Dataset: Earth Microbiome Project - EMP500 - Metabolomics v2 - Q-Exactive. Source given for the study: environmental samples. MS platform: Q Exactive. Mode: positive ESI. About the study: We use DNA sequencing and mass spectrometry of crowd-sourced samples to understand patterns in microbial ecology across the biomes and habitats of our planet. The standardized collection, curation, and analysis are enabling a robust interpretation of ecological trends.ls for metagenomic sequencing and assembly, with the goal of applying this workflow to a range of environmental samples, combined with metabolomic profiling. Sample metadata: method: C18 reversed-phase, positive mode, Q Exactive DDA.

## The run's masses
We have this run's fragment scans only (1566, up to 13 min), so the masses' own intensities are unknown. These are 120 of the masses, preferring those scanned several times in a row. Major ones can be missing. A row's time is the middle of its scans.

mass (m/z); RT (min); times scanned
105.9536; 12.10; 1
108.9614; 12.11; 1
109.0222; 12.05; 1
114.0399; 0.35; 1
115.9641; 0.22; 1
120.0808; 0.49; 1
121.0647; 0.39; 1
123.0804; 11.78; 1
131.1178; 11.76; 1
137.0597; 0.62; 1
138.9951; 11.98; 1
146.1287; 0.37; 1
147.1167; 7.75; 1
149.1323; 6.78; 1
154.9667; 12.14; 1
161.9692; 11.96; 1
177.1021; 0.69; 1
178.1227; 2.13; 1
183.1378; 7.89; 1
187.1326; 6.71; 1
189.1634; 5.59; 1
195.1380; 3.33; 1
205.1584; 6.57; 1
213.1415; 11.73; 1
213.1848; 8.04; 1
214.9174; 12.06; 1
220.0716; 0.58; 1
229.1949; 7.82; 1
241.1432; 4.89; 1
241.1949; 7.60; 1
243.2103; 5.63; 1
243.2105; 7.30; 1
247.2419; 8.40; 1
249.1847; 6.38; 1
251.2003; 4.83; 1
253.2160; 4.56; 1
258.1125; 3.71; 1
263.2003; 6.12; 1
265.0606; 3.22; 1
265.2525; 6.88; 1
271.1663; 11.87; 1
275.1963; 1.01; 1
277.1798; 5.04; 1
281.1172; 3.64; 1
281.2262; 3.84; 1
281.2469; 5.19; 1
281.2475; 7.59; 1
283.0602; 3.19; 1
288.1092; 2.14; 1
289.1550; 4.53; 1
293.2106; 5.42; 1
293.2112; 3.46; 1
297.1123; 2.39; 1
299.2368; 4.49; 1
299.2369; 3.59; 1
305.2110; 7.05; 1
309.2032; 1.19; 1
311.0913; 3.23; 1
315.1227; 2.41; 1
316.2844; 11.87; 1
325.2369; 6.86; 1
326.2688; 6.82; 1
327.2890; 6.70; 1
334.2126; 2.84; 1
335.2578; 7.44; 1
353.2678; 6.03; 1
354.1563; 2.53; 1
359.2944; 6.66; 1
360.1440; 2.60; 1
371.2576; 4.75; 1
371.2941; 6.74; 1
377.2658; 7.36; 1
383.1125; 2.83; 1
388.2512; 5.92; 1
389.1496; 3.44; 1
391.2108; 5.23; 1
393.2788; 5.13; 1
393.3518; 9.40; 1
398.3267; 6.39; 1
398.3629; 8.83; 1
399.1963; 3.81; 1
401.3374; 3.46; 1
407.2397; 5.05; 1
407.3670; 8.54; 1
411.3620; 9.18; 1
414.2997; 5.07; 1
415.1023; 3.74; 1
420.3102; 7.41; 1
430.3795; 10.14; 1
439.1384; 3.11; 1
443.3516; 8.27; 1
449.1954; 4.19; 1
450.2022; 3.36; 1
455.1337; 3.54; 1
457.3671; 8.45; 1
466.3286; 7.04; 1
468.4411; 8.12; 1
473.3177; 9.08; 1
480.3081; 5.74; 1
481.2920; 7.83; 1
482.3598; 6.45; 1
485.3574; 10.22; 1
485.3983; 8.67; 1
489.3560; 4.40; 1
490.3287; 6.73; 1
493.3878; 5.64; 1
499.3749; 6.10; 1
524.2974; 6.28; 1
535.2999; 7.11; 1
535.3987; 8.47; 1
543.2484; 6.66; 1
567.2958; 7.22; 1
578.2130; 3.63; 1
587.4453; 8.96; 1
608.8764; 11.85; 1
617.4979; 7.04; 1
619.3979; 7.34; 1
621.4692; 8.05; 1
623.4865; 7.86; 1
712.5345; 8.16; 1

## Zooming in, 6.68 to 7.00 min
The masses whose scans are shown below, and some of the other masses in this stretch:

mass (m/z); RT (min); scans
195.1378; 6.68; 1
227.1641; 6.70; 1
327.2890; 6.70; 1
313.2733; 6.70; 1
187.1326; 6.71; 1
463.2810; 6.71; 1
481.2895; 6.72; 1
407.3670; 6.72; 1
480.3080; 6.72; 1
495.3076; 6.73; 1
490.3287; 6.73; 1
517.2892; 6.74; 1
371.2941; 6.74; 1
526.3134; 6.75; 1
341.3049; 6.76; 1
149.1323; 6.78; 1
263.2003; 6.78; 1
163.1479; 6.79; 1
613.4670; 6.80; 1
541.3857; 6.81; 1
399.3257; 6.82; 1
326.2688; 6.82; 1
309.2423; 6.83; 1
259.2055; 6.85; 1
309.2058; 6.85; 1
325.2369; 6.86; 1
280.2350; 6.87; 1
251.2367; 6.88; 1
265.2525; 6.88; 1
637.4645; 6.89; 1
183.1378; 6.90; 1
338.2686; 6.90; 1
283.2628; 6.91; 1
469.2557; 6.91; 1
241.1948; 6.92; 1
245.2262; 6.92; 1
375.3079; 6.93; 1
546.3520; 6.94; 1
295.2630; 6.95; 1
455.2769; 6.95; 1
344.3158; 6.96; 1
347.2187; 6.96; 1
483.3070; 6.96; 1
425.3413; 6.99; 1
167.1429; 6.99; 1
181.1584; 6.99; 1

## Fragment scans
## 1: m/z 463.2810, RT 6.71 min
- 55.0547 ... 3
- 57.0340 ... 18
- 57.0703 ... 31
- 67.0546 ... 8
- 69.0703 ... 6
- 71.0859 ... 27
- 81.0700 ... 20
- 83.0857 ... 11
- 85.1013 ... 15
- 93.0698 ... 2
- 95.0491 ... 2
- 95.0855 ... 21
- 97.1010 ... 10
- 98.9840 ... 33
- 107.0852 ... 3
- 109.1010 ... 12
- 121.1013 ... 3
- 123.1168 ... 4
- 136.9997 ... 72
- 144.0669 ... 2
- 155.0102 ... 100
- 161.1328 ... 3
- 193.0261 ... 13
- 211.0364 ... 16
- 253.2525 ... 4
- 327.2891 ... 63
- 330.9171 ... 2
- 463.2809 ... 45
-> Best ion formula, uncertain: C23H44O7P+. This ion alone may not settle the call.
Fragment ions:
57.0340: C3H5O+
57.0703: C4H9+
67.0546: C5H7+
69.0703: C5H9+
71.0859: C5H11+
81.0700: C6H9+
83.0857: C6H11+
85.1013: C6H13+
95.0855: C7H11+
97.1010: C7H13+
98.9840: H4O4P+
109.1010: C8H13+
136.9997: C3H6O4P+
155.0102: C3H8O5P+
193.0261: C6H10O5P+
211.0364: C6H12O6P+
327.2891: C20H39O3+
463.2809: C23H44O7P+ (precursor)

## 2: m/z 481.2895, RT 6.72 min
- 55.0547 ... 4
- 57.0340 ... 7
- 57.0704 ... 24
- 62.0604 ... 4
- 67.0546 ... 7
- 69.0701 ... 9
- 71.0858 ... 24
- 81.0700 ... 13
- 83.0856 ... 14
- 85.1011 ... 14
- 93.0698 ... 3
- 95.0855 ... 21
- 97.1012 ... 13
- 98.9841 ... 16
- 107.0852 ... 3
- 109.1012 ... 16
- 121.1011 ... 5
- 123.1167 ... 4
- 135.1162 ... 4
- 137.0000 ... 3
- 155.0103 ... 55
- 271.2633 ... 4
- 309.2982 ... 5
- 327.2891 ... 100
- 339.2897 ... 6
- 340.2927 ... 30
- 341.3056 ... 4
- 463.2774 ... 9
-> Best ion formula, uncertain: C23H46O8P+.
Fragment ions:
55.0547: C4H7+
57.0340: C3H5O+
57.0704: C4H9+
67.0546: C5H7+
69.0701: C5H9+
71.0858: C5H11+
81.0700: C6H9+
83.0856: C6H11+
85.1011: C6H13+
95.0855: C7H11+
97.1012: C7H13+
98.9841: H4O4P+
109.1012: C8H13+
155.0103: C3H8O5P+
327.2891: C20H39O3+
339.2897: C21H39O3+
341.3056: C21H41O3+

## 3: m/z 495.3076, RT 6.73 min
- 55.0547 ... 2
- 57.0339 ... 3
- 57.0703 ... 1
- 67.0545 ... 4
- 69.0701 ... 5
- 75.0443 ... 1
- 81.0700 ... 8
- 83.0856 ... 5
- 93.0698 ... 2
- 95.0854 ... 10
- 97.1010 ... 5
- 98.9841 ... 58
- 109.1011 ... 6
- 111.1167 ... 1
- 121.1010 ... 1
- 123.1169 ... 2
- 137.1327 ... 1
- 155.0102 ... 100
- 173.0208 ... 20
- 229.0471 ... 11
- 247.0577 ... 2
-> Ion C24H48O8P+, likely [M+H]+ of C24H47O8P; structure open.
Fragment ions:
67.0545: C5H7+
69.0701: C5H9+
81.0700: C6H9+
83.0856: C6H11+
95.0854: C7H11+
97.1010: C7H13+
98.9841: H4O4P+
109.1011: C8H13+
155.0102: C3H8O5P+
173.0208: C3H10O6P+
229.0471: C6H14O7P+

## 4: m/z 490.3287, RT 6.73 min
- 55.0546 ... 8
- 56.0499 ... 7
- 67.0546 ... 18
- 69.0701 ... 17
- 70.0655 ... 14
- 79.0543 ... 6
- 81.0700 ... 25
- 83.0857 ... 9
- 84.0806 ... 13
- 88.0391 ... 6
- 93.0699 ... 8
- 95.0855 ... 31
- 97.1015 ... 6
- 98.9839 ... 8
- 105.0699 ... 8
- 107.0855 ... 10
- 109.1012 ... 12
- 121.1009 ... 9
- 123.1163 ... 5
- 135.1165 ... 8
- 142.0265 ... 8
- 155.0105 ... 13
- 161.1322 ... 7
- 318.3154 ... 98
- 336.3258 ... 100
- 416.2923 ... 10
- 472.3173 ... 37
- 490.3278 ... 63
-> Tentatively the lipid LPE O-20:3 (C25H48NO6P, [M+H]+).
Fragment ions:
55.0546: C4H7+
56.0499: C3H6N+
67.0546: C5H7+
69.0701: C5H9+
70.0655: C4H8N+
79.0543: C6H7+
81.0700: C6H9+
83.0857: C6H11+
84.0806: C5H10N+
88.0391: C3H6NO2+
93.0699: C7H9+
95.0855: C7H11+
97.1015: C7H13+
98.9839: H4O4P+
105.0699: C8H9+
107.0855: C8H11+
109.1012: C8H13+
142.0265: C2H9NO4P+
155.0105: C3H8O5P+
161.1322: C12H17+
318.3154: C22H40N+
336.3258: C22H42NO+
416.2923: C22H43NO4P+ loss of C3H6O2
472.3173: C25H47NO5P+ loss of H2O
490.3278: C25H49NO6P+ (precursor)

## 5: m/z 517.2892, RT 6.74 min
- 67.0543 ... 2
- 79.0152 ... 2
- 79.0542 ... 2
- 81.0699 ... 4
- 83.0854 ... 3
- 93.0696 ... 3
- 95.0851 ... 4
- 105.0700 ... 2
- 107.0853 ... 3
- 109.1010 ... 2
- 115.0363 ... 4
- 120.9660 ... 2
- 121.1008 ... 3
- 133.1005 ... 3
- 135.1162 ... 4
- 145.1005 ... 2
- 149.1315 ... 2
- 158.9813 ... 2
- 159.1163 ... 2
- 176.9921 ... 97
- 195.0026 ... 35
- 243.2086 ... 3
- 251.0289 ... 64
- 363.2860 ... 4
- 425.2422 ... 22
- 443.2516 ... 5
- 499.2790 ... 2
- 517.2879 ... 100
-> Appears at about the same time as scan 3, and together they fit one molecule, C24H47O8P, as [M+H]+ there and [M+Na]+ here. Tentatively the lipid LPG O-18:2 (C24H47O8P, [M+Na]+).
Fragment ions:
81.0699: C6H9+
115.0363: C3H8NaO3+
176.9921: C3H7NaO5P+
195.0026: C3H9NaO6P+
251.0289: C6H13NaO7P+
363.2860: C21H40NaO3+
425.2422: C21H39NaO5P+ loss of C3H8O3
443.2516: C21H41NaO6P+ loss of C3H6O2
517.2879: C24H47NaO8P+ (precursor)

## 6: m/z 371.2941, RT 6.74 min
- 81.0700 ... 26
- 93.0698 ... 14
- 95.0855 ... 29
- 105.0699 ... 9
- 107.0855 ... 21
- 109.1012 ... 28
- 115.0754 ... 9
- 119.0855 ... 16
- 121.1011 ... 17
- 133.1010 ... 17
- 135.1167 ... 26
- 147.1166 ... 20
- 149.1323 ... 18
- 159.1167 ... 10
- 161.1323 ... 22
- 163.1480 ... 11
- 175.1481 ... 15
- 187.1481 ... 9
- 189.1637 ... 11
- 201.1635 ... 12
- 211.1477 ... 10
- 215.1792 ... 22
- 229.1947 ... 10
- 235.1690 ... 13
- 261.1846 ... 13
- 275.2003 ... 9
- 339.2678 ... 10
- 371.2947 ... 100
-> [M+H-2H2O]+ of C25H42O4; probably Methyl Deoxycholate, COC(=O)CCC(C)C1CCC2C3CCC4CC(O)CCC4(C)C3CC(O)C12C or a near isomer.
Fragment ions:
81.0700: C6H9+
93.0698: C7H9+
95.0855: C7H11+
105.0699: C8H9+
107.0855: C8H11+
109.1012: C8H13+
115.0754: C6H11O2+
119.0855: C9H11+
159.1167: C12H15+
161.1323: C12H17+
163.1480: C12H19+
175.1481: C13H19+
187.1481: C14H19+
189.1637: C14H21+
201.1635: C15H21+
211.1477: C16H19+
215.1792: C16H23+
229.1947: C17H25+
235.1690: C15H23O2+
261.1846: C17H25O2+
275.2003: C18H27O2+ loss of C7H12
339.2678: C24H35O+ loss of CH4O
371.2947: C25H39O2+ (precursor)
Chance of each structure:
Methyl Deoxycholate, COC(=O)CCC(C)C1CCC2C3CCC4CC(O)CCC4(C)C3CC(O)C12C as [M+H-2H2O]+: 0.48
COC(=O)CCC(C)C1CCC2C3C(O)CC4CC(O)CCC4(C)C3CCC12C as [M+H-2H2O]+: 0.06
COC(=O)CCC(C)C1CCC2C3CCC4C=CCCC4(C)C3CC(O)C12C as [M+H-H2O]+: 0.05
COC(=O)CCC(C)C1CCC2C3CCC4CC(O)CCC4(C)C3C(O)CC12C as [M+H-2H2O]+: 0.05
CC(CCC(=O)O)C1(C)CCC2C3C(O)CC4CC(O)CCC4(C)C3CCC21C as [M+H-2H2O]+: 0.03
none of these: 0.33

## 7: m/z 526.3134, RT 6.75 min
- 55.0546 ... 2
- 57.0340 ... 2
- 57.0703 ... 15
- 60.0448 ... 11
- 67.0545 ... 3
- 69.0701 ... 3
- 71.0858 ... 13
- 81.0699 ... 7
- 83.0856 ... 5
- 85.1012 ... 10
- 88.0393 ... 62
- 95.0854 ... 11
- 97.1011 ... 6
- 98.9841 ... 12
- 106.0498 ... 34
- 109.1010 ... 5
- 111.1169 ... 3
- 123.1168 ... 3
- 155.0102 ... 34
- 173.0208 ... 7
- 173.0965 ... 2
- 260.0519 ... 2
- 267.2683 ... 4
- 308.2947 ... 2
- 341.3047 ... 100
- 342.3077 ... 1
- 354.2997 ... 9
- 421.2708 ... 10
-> Tentatively the lipid LPS 18:0 (C24H48NO9P, [M+H]+).
Fragment ions:
57.0703: C4H9+
60.0448: C2H6NO+
71.0858: C5H11+
81.0699: C6H9+
83.0856: C6H11+
85.1012: C6H13+
88.0393: C3H6NO2+
95.0854: C7H11+
97.1011: C7H13+
98.9841: H4O4P+
106.0498: C3H8NO3+
109.1010: C8H13+
155.0102: C3H8O5P+
173.0208: C3H10O6P+
341.3047: C21H41O3+
354.2997: C21H40NO3+
421.2708: C21H42O6P+

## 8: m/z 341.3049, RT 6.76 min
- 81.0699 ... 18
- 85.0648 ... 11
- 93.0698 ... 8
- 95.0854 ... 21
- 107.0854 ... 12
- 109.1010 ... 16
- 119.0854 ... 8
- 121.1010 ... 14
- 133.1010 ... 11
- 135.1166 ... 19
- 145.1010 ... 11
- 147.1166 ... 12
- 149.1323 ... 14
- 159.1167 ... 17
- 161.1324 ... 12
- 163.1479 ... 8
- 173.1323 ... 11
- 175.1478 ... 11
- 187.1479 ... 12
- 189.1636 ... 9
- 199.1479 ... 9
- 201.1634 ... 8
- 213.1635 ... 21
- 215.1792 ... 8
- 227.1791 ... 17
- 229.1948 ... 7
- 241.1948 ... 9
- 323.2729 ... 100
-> Best ion formula, uncertain: C21H41O3+. This scan alone may not settle the call.
Fragment ions:
81.0699: C6H9+
85.0648: C5H9O+
93.0698: C7H9+
95.0854: C7H11+
107.0854: C8H11+
109.1010: C8H13+
119.0854: C9H11+
145.1010: C11H13+
159.1167: C12H15+
161.1324: C12H17+
163.1479: C12H19+
173.1323: C13H17+
175.1478: C13H19+
187.1479: C14H19+

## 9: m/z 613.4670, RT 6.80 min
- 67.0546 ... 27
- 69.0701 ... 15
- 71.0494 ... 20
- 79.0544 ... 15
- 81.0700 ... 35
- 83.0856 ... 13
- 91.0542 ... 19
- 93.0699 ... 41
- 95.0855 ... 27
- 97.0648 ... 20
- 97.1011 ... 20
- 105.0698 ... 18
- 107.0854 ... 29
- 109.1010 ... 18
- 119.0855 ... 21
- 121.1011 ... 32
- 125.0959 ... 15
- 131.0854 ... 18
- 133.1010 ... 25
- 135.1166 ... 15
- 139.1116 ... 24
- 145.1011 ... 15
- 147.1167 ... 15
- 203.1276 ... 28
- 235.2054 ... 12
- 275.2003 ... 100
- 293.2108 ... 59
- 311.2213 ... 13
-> Best ion formula, uncertain: C35H65O8+.
Fragment ions:
67.0546: C5H7+
69.0701: C5H9+
71.0494: C4H7O+
79.0544: C6H7+
81.0700: C6H9+
83.0856: C6H11+
91.0542: C7H7+
93.0699: C7H9+
95.0855: C7H11+
97.0648: C6H9O+
97.1011: C7H13+
105.0698: C8H9+
107.0854: C8H11+
109.1010: C8H13+
119.0855: C9H11+
125.0959: C8H13O+
131.0854: C10H11+
139.1116: C9H15O+
145.1011: C11H13+
203.1276: C10H19O4+
235.2054: C16H27O+
275.2003: C18H27O2+
293.2108: C18H29O3+
311.2213: C18H31O4+
Chance of each structure for C35H64O8 [M+H]+:
Annopentocin A, CCCCCCCCCCCCC(O)C(O)CCC(O)C1CCC(CC(O)CCCCCC(O)CC2=CC(C)OC2=O)O1: 0.20
Annomuricin B, CCCCCCCCCCCCC(O)C1CCC(C(O)CCCC(O)C(O)CCCCCC(O)CC2=CC(C)OC2=O)O1: 0.12
none of these: 0.68

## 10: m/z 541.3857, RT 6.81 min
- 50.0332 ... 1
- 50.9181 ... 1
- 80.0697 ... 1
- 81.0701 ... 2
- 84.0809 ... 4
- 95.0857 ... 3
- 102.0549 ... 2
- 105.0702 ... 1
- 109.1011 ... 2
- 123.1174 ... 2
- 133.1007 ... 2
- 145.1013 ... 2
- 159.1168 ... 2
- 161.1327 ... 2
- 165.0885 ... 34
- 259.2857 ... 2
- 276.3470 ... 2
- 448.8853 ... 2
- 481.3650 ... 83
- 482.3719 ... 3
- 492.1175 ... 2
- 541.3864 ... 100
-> Best ion formula, uncertain: C32H54NaO5+.
Fragment ions:
165.0885: C8H14NaO2+
481.3650: C30H50NaO3+ loss of C2H4O2
541.3864: C32H54NaO5+ (precursor)
Chance of each structure for C32H54O5 [M+Na]+:
CC(=O)OC1CC2C3(C)CCC(O)C(C)(C)C3CCC2(C)C2(C)CCC(C3(C)CCC(C(C)(C)O)O3)C12: 0.39
CC(=O)OC1CC2C(C3(C)CCC(C(C)(C)O)O3)CCC2(C)C2(C)CCC3C(C)(C)C(O)CCC3(C)C12: 0.17
none of these: 0.44

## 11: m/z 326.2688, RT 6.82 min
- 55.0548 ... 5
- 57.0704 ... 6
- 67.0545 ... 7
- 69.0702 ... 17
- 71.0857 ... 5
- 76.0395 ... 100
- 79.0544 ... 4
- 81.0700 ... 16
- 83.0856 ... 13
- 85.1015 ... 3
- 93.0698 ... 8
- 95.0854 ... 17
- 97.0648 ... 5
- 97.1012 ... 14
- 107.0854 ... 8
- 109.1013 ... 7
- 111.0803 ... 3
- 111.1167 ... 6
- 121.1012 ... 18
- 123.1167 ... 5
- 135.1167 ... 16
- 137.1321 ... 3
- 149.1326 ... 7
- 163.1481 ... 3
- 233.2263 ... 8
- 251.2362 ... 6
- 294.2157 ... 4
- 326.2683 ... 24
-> Probably FA 17:1 amide of glycine, C19H35NO3, as [M+H]+.
Fragment ions:
55.0548: C4H7+
57.0704: C4H9+
67.0545: C5H7+
69.0702: C5H9+
71.0857: C5H11+
76.0395: C2H6NO2+
79.0544: C6H7+
81.0700: C6H9+
83.0856: C6H11+
93.0698: C7H9+
95.0854: C7H11+
97.0648: C6H9O+
97.1012: C7H13+
107.0854: C8H11+
109.1013: C8H13+
111.1167: C8H15+
233.2263: C17H29+ loss of C2H7NO3
251.2362: C17H31O+ loss of C2H5NO2
326.2683: C19H36NO3+ (precursor)

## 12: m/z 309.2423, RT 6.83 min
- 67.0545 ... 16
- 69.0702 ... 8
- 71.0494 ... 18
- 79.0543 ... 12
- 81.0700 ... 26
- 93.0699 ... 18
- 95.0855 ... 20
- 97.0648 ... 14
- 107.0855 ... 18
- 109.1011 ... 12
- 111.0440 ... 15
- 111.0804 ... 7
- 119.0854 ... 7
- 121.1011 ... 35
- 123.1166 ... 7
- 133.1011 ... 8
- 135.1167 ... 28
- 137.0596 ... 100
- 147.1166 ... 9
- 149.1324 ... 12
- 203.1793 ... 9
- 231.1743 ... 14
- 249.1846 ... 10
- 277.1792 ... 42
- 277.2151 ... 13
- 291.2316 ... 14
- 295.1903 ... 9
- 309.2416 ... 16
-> Tentatively the lipid FA 19:3;O (C19H32O3, [M+H]+).
Fragment ions:
67.0545: C5H7+
69.0702: C5H9+
71.0494: C4H7O+
79.0543: C6H7+
81.0700: C6H9+
93.0699: C7H9+
95.0855: C7H11+
97.0648: C6H9O+
107.0855: C8H11+
109.1011: C8H13+
111.0440: C6H7O2+
111.0804: C7H11O+
119.0854: C9H11+
137.0596: C8H9O2+
203.1793: C15H23+
231.1743: C16H23O+
249.1846: C16H25O2+ loss of C3H8O
277.2151: C18H29O2+ loss of CH4O
291.2316: C19H31O2+ loss of H2O
309.2416: C19H33O3+ (precursor)

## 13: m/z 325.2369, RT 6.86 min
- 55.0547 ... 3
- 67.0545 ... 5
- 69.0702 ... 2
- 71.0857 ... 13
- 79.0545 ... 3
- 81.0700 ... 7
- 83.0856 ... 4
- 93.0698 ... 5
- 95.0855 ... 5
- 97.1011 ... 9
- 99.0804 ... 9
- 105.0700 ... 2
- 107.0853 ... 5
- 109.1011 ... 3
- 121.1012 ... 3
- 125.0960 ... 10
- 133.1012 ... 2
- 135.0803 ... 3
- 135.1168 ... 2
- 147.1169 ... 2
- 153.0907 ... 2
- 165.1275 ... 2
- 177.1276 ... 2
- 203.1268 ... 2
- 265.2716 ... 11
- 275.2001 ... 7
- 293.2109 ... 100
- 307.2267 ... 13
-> Tentatively the lipid FA 18:3;O2 methyl ester (C19H32O4, [M+H]+).
Fragment ions:
67.0545: C5H7+
71.0857: C5H11+
81.0700: C6H9+
83.0856: C6H11+
93.0698: C7H9+
95.0855: C7H11+
97.1011: C7H13+
99.0804: C6H11O+
107.0853: C8H11+
125.0960: C8H13O+
275.2001: C18H27O2+
293.2109: C18H29O3+ loss of CH4O
307.2267: C19H31O3+ loss of H2O

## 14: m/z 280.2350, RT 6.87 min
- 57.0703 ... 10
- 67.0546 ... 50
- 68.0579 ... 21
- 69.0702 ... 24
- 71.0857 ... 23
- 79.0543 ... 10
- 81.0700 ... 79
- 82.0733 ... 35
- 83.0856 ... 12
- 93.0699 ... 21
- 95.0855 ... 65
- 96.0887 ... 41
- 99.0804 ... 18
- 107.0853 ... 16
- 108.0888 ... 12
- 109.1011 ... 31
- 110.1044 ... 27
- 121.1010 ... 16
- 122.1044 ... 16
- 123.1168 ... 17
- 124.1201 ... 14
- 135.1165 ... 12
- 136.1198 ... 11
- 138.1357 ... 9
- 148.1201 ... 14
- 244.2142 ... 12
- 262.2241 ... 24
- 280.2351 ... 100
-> The ion is C18H31O2+. What was isolated is the M+1 isotope of that ion.

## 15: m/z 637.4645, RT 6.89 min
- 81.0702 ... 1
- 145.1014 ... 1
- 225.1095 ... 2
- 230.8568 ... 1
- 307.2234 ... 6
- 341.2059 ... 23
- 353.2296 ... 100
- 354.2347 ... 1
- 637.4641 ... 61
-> No annotation.

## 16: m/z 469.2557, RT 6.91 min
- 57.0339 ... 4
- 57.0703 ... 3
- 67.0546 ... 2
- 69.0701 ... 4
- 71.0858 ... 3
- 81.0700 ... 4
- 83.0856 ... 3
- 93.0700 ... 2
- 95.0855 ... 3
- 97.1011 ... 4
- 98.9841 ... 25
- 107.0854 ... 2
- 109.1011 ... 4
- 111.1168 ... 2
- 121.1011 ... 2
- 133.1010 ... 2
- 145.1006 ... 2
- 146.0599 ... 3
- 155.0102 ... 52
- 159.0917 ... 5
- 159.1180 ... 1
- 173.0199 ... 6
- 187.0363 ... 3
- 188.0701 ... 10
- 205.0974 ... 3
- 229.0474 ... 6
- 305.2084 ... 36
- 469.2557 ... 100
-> Best ion formula, uncertain: C26H38NaO6+.
Fragment ions:
57.0339: C3H5O+
57.0703: C4H9+
69.0701: C5H9+
71.0858: C5H11+
81.0700: C6H9+
83.0856: C6H11+
93.0700: C7H9+
95.0855: C7H11+
97.1011: C7H13+
107.0854: C8H11+
109.1011: C8H13+
173.0199: C8H6NaO3+
187.0363: C9H8NaO3+
229.0474: C11H10NaO4+
305.2084: C17H30NaO3+
469.2557: C26H38NaO6+ (precursor)

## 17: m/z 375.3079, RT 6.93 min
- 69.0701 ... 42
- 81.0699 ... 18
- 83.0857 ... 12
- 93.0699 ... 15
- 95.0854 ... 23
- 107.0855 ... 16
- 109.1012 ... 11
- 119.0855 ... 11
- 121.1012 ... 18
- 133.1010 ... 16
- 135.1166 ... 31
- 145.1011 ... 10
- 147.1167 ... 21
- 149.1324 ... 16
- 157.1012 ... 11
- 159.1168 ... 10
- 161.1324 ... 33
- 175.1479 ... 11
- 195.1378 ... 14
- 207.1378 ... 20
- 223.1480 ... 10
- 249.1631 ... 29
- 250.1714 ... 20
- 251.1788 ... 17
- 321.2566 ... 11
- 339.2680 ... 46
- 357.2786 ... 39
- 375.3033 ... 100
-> Fragments with one fitting formula: 161.1324 C12H17+, 159.1168 C12H15+, 157.1012 C12H13+, 145.1011 C11H13+, 119.0855 C9H11+, 109.1012 C8H13+, 107.0855 C8H11+, 95.0854 C7H11+, 93.0699 C7H9+, 83.0857 C6H11+, 81.0699 C6H9+, 69.0701 C5H9+.

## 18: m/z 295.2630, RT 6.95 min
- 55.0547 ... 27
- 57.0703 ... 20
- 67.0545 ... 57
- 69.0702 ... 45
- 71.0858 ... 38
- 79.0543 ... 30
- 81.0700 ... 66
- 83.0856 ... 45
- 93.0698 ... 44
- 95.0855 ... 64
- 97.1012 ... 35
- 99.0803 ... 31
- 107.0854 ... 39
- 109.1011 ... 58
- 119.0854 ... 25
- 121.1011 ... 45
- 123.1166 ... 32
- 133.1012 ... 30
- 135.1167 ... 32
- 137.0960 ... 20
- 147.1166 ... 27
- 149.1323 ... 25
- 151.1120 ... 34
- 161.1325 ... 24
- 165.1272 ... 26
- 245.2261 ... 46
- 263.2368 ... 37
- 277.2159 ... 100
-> The ion is C19H35O2+.
Fragment ions:
55.0547: C4H7+
57.0703: C4H9+
67.0545: C5H7+
69.0702: C5H9+
71.0858: C5H11+
79.0543: C6H7+
81.0700: C6H9+
83.0856: C6H11+
93.0698: C7H9+
95.0855: C7H11+
97.1012: C7H13+
99.0803: C6H11O+
107.0854: C8H11+
109.1011: C8H13+
119.0854: C9H11+
137.0960: C9H13O+
151.1120: C10H15O+
161.1325: C12H17+
165.1272: C11H17O+
245.2261: C18H29+
263.2368: C18H31O+ loss of CH4O

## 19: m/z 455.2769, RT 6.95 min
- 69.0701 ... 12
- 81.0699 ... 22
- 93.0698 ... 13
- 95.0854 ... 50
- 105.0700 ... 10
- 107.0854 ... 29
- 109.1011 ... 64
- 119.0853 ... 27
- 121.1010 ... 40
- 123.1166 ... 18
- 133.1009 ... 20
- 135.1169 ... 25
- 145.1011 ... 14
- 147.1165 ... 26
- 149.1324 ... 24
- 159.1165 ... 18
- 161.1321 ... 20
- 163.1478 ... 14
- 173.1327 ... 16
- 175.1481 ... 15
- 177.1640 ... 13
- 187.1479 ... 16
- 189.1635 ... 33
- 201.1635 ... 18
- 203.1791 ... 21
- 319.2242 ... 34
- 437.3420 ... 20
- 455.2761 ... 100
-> Best ion formula, uncertain: C26H40NaO5+. This ion alone may not settle the call.
Fragment ions:
69.0701: C5H9+
81.0699: C6H9+
93.0698: C7H9+
95.0854: C7H11+
105.0700: C8H9+
107.0854: C8H11+
109.1011: C8H13+
119.0853: C9H11+
145.1011: C11H13+
159.1165: C12H15+
161.1321: C12H17+
163.1478: C12H19+
173.1327: C13H17+
175.1481: C13H19+
177.1640: C13H21+
187.1479: C14H19+
189.1635: C14H21+
201.1635: C15H21+
203.1791: C15H23+
319.2242: C18H32NaO3+
455.2761: C26H40NaO5+ (precursor)

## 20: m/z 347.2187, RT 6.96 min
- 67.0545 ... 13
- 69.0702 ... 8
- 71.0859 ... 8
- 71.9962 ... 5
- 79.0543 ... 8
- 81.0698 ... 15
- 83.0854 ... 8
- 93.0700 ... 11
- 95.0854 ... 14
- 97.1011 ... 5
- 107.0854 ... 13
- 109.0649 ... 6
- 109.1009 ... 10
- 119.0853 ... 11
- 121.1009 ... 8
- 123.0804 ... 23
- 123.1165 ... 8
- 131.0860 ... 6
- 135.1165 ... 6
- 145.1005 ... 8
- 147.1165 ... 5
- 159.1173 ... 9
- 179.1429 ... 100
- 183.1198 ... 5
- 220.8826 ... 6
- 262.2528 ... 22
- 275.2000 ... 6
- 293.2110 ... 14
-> Ion C19H32NaO4+, likely [M+Na]+ of C19H32O4; structure open.
Fragment ions:
67.0545: C5H7+
69.0702: C5H9+
71.0859: C5H11+
79.0543: C6H7+
81.0698: C6H9+
83.0854: C6H11+
93.0700: C7H9+
95.0854: C7H11+
97.1011: C7H13+
107.0854: C8H11+
109.0649: C7H9O+
109.1009: C8H13+
119.0853: C9H11+
123.0804: C8H11O+
131.0860: C10H11+
145.1005: C11H13+
159.1173: C12H15+
179.1429: C12H19O+
275.2000: C18H27O2+
293.2110: C18H29O3+ loss of CH3NaO

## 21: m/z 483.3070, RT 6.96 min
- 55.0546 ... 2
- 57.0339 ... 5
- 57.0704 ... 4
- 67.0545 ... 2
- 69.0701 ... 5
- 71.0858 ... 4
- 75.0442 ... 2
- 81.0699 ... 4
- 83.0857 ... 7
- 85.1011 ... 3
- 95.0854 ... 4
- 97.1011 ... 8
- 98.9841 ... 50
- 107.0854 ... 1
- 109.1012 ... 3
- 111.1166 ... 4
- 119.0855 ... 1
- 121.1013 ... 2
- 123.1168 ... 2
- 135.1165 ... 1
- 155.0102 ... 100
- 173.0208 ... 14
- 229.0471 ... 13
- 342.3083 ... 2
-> Tentatively the lipid LPG O-17:1 (C23H47O8P, [M+H]+).
Fragment ions:
57.0339: C3H5O+
69.0701: C5H9+
83.0857: C6H11+
95.0854: C7H11+
97.1011: C7H13+
98.9841: H4O4P+
155.0102: C3H8O5P+
173.0208: C3H10O6P+
229.0471: C6H14O7P+

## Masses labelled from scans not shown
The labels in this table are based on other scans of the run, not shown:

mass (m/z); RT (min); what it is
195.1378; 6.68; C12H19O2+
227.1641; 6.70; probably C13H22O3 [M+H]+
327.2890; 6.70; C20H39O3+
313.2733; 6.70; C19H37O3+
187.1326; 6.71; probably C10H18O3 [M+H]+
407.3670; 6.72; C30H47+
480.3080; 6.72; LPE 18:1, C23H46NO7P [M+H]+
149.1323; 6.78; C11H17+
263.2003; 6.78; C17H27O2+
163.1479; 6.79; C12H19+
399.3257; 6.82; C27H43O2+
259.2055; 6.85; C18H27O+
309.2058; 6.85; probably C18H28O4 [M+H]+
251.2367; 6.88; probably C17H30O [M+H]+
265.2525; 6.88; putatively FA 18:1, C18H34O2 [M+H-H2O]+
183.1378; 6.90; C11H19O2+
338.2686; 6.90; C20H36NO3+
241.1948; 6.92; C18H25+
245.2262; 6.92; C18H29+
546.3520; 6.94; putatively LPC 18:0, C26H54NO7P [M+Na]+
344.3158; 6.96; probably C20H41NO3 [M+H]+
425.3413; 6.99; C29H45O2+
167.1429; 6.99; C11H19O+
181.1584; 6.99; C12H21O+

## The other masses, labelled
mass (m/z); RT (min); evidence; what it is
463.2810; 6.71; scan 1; tentatively C23H44O7P+
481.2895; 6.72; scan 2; tentatively C23H46O8P+
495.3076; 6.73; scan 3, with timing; probably [M+H]+ of the molecule that gives 517.2892 (tentatively LPG O-18:2)
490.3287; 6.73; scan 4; tentatively LPE O-20:3, C25H48NO6P [M+H]+
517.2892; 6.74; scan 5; tentatively LPG O-18:2, C24H47O8P [M+Na]+
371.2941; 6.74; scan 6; likely Methyl Deoxycholate or an isomer, C25H42O4 [M+H-2H2O]+
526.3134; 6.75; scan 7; tentatively LPS 18:0, C24H48NO9P [M+H]+
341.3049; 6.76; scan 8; tentatively C21H41O3+
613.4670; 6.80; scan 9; tentatively C35H65O8+
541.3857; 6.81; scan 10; tentatively C32H54NaO5+
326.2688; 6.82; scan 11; likely FA 17:1 amide of glycine, C19H35NO3 [M+H]+
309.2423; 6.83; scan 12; tentatively FA 19:3;O, C19H32O3 [M+H]+
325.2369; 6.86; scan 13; tentatively FA 18:3;O2 methyl ester, C19H32O4 [M+H]+
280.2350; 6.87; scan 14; perhaps an isotope peak of C18H31O2+
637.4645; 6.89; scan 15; unlabelled
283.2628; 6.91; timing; probably [M+H]+ of the molecule that gives 265.2525 (putatively FA 18:1)
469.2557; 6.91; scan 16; tentatively C26H38NaO6+
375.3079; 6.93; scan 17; unlabelled
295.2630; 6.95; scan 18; C19H35O2+
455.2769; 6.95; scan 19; tentatively C26H40NaO5+
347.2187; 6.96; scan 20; probably C19H32O4 [M+Na]+
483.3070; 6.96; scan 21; tentatively LPG O-17:1, C23H47O8P [M+H]+

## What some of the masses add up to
- At 6.74 min, 2 masses probably come from one molecule, tentatively LPG O-18:2 (C24H47O8P): 517.2892 [M+Na]+ and 495.3076 [M+H]+.
- At 6.88 min, 2 masses probably come from one molecule, putatively FA 18:1 (C18H34O2): 265.2525 [M+H-H2O]+ and 283.2628 [M+H]+.